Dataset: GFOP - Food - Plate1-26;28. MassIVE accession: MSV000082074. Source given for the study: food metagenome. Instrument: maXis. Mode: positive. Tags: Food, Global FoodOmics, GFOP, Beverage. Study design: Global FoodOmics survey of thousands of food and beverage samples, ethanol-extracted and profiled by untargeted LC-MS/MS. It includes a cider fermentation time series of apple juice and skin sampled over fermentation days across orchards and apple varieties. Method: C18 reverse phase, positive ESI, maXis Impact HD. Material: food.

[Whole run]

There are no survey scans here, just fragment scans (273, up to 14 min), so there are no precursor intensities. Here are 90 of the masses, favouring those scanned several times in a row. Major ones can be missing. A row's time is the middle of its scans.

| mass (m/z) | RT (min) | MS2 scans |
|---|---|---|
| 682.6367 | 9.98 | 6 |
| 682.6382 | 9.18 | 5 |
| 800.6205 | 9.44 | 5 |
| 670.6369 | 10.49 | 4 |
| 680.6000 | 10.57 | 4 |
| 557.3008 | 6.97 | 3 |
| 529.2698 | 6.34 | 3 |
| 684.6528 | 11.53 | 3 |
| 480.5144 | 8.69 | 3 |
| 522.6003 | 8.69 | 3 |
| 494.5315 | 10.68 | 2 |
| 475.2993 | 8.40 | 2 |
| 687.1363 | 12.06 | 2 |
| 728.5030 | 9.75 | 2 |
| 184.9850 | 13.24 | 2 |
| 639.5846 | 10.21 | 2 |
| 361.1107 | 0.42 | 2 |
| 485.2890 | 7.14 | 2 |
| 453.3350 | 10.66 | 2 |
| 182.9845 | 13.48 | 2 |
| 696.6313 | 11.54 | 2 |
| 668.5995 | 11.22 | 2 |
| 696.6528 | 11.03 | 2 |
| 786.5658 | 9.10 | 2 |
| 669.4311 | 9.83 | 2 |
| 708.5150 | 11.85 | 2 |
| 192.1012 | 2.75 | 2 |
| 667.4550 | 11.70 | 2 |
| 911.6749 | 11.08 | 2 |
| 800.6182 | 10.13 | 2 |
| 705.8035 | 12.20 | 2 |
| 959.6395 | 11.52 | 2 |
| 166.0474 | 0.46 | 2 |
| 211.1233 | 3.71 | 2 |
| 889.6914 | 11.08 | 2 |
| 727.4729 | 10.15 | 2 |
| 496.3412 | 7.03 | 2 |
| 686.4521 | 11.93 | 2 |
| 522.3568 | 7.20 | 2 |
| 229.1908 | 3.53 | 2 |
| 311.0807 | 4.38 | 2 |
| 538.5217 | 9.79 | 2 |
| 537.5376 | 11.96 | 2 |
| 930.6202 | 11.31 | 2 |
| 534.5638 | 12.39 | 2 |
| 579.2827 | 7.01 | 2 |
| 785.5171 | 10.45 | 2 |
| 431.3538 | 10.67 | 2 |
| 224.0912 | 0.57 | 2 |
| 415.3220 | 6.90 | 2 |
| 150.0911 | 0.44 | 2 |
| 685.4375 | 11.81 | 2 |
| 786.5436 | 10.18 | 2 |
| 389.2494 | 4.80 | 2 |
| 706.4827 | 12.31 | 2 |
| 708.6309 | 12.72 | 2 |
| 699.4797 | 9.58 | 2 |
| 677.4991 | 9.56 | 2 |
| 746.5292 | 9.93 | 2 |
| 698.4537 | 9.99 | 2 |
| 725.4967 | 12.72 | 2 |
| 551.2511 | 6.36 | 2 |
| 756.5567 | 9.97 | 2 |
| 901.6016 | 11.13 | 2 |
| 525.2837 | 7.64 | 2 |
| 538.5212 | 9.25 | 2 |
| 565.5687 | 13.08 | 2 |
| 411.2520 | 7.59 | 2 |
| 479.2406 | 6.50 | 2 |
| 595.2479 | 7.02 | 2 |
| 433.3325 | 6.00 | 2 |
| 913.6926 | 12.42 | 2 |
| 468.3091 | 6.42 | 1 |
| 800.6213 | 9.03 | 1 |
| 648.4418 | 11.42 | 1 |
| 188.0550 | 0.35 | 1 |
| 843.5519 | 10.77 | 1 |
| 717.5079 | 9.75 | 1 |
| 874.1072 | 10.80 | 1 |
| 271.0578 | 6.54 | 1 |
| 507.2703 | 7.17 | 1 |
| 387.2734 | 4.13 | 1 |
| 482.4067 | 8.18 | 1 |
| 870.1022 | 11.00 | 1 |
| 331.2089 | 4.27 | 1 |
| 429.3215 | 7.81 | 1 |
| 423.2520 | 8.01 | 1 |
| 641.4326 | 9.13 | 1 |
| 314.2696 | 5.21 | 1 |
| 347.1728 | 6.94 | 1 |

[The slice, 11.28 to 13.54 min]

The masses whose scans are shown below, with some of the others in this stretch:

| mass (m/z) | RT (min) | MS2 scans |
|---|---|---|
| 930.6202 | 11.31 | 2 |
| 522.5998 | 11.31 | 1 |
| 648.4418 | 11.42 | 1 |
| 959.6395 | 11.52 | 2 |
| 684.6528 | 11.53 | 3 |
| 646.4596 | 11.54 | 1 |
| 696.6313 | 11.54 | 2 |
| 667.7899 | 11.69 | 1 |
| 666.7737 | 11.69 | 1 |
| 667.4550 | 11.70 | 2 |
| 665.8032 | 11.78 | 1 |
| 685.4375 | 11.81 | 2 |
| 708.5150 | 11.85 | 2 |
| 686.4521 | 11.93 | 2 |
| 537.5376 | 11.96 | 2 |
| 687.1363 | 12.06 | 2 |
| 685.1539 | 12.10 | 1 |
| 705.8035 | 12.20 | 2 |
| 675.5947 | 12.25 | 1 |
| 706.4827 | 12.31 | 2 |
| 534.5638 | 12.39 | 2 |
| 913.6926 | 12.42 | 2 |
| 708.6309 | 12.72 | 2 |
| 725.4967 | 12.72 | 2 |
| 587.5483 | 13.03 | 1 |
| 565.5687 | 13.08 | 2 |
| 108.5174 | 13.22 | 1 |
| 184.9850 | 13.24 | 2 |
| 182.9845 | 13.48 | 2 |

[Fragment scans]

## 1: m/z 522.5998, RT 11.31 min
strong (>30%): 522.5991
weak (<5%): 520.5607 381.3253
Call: Best ion formula, uncertain: C36H76N+. This scan alone may not settle the call.

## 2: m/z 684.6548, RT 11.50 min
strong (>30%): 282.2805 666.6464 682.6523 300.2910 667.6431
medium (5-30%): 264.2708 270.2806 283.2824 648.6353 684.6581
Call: Composition C42H86NO5+; not identified further. This scan alone may not settle the call.

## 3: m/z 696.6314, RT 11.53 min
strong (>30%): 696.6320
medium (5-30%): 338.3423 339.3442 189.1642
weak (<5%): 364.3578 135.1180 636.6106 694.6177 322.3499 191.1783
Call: Neutral losses: C2H4O2 to 636.6106. Formula: undetermined. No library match.

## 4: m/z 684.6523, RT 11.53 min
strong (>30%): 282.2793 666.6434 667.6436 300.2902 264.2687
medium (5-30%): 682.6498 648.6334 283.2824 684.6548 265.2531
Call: Tentatively the lipid Cer 42:0;O4 (C42H85NO5, [M+H]+).
Peak formulas, by exact mass:
- 684.6548 precursor
- 666.6434 C42H84NO4+ (loss of H2O)
- 300.2902 C18H38NO2+
- 282.2793 C18H36NO+
- 265.2531 C18H33O+
- 264.2687 C18H34N+

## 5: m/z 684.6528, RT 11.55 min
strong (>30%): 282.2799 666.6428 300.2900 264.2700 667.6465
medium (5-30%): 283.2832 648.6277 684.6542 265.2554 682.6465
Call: Tentatively the lipid Cer 42:0;O4 (C42H85NO5, [M+H]+).
Peak formulas, by exact mass:
- 684.6542 precursor
- 666.6428 C42H84NO4+ (loss of H2O)
- 648.6277 C42H82NO3+ (loss of 2 H2O)
- 300.2900 C18H38NO2+
- 282.2799 C18H36NO+
- 264.2700 C18H34N+

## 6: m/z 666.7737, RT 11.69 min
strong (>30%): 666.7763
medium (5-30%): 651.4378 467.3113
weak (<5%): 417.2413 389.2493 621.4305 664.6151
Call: Reads as inorganic or metal-containing ion. This scan alone may not settle the call.

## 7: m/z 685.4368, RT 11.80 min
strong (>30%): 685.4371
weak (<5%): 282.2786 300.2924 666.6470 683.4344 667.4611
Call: Best ion formula, uncertain: C42H63NaO4P+. This ion alone may not settle the call.

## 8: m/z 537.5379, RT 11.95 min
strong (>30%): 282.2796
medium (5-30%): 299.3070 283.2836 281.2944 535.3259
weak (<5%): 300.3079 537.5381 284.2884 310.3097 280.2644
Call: [M+H]+ of C34H68N2O2; a weak lead is N-[2-(hexadecanoylamino)ethyl]hexadecanamide, CCCCCCCCCCCCCCCC(=O)NCCNC(=O)CCCCCCCCCCCCCCC or something close to it.
Peak formulas, by exact mass:
- 537.5381 precursor
- 299.3070 C18H39N2O+
- 282.2796 C18H36NO+
- 281.2944 C18H37N2+

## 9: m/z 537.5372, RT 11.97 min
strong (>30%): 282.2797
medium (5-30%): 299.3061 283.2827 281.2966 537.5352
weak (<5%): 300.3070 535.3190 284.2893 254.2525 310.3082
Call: [M+H]+ of C34H68N2O2; a weak lead is N-[2-(hexadecanoylamino)ethyl]hexadecanamide, CCCCCCCCCCCCCCCC(=O)NCCNC(=O)CCCCCCCCCCCCCCC or something close to it. Class: Fatty Acyls.
Peak formulas, by exact mass:
- 537.5352 precursor
- 299.3061 C18H39N2O+
- 282.2797 C18H36NO+
- 281.2966 C18H37N2+

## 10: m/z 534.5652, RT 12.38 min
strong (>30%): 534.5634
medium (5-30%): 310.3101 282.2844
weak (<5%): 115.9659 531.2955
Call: Best ion formula, uncertain: C36H72NO+. This scan alone may not settle the call.
Possible structures for C36H71NO [M+H]+ (probability):
- N-octadecyloctadec-9-enamide, CCCCCCCCC=CCCCCCCCC(=O)NCCCCCCCCCCCCCCCCCC: 0.16
- N,1-dihexadecylcyclopropane-1-carboxamide, CCCCCCCCCCCCCCCCNC(=O)C1(CCCCCCCCCCCCCCCC)CC1: 0.13
- none of these: 0.71
Peak formulas, by exact mass:
- 534.5634 precursor
- 310.3101 C20H40NO+

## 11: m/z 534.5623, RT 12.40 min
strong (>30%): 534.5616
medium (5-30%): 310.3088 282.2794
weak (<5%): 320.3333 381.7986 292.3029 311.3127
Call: Best ion formula, uncertain: C36H72NO+.
Possible structures for C36H71NO [M+H]+ (probability):
- N-octadecyloctadec-9-enamide, CCCCCCCCC=CCCCCCCCC(=O)NCCCCCCCCCCCCCCCCCC: 0.22
- N,1-dihexadecylcyclopropane-1-carboxamide, CCCCCCCCCCCCCCCCNC(=O)C1(CCCCCCCCCCCCCCCC)CC1: 0.18
- N,N-dihexadecylbut-3-enamide, C=CCC(=O)N(CCCCCCCCCCCCCCCC)CCCCCCCCCCCCCCCC: 0.03
- none of these: 0.57
Peak formulas, by exact mass:
- 534.5616 precursor
- 320.3333 C22H42N+
- 310.3088 C20H40NO+
- 282.2794 C18H36NO+

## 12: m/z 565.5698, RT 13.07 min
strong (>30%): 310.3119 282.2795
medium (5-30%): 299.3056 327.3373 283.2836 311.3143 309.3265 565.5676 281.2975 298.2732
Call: [M+H]+ of C36H72N2O2; a weak lead is N-[2-(hexadecanoylamino)ethyl]octadecanamide, CCCCCCCCCCCCCCCCCC(=O)NCCNC(=O)CCCCCCCCCCCCCCC or something close to it. Class: Fatty Acyls.
Peak formulas, by exact mass:
- 565.5676 precursor
- 327.3373 C20H43N2O+
- 310.3119 C20H40NO+
- 309.3265 C20H41N2+
- 299.3056 C18H39N2O+
- 298.2732 C18H36NO2+
- 282.2795 C18H36NO+

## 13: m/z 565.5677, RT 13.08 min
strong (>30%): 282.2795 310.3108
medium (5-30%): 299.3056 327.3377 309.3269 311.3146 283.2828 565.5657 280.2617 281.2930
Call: [M+H]+ of C36H72N2O2; a weak lead is N-[2-(hexadecanoylamino)ethyl]octadecanamide, CCCCCCCCCCCCCCCCCC(=O)NCCNC(=O)CCCCCCCCCCCCCCC or something close to it. Class: Fatty Acyls.
Peak formulas, by exact mass:
- 565.5657 precursor
- 327.3377 C20H43N2O+
- 310.3108 C20H40NO+
- 309.3269 C20H41N2+
- 299.3056 C18H39N2O+
- 282.2795 C18H36NO+
- 280.2617 C18H34NO+

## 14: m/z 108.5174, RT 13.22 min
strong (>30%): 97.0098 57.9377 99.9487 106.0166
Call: Reads as inorganic or metal-containing ion. This scan alone may not settle the call.

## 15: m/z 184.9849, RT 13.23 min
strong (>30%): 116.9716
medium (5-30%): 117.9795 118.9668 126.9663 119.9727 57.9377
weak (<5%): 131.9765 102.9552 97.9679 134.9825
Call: Reads as inorganic or metal-containing ion.

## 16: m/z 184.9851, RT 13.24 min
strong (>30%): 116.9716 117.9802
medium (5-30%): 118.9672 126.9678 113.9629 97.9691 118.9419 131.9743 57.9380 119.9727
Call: Reads as inorganic or metal-containing ion.

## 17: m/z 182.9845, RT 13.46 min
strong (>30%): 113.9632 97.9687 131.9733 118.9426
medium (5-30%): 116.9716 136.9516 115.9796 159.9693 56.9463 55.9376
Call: Reads as inorganic or metal-containing ion.

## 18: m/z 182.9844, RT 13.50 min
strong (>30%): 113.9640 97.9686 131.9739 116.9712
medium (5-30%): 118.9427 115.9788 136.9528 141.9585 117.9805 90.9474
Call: Reads as inorganic or metal-containing ion.

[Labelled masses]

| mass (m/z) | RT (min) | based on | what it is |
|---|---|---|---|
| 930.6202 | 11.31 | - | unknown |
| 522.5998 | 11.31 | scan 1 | tentatively C36H76N+ |
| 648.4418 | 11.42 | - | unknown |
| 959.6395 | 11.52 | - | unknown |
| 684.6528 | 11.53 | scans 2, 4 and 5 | tentatively Cer 42:0;O4, C42H85NO5 [M+H]+ |
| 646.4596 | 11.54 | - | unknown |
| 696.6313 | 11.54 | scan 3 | unknown |
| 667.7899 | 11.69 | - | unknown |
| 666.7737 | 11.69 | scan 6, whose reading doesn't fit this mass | unknown |
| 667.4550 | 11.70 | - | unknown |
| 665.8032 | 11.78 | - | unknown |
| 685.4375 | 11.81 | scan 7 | tentatively C42H63NaO4P+ |
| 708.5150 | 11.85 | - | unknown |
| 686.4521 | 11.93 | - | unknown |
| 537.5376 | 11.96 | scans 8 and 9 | tentatively N-[2-(hexadecanoylamino)ethyl]hexadecanamide or an isomer, C34H68N2O2 [M+H]+, usually a lab contaminant |
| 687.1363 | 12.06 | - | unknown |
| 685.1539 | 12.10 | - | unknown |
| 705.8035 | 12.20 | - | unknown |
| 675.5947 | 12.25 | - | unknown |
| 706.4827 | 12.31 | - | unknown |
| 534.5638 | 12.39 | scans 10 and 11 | tentatively C36H72NO+ |
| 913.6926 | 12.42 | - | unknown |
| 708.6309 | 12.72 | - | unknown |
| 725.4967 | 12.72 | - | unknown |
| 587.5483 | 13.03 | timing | probably [M+Na]+ of the molecule that gives 565.5687 (tentatively N-[2-(hexadecanoylamino)ethyl]octadecanamide or an isomer), usually a lab contaminant |
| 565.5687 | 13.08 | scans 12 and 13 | tentatively N-[2-(hexadecanoylamino)ethyl]octadecanamide or an isomer, C36H72N2O2 [M+H]+, usually a lab contaminant |
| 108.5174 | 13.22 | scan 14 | probably an inorganic or metal-containing ion |
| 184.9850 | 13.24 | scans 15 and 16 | probably an inorganic or metal-containing ion |
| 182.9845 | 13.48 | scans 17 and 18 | probably an inorganic or metal-containing ion |

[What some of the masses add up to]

- At 13.08 min, 2 masses probably come from one molecule, tentatively N-[2-(hexadecanoylamino)ethyl]octadecanamide or an isomer (C36H72N2O2), usually a lab contaminant: 565.5687 [M+H]+ and 587.5483 [M+Na]+.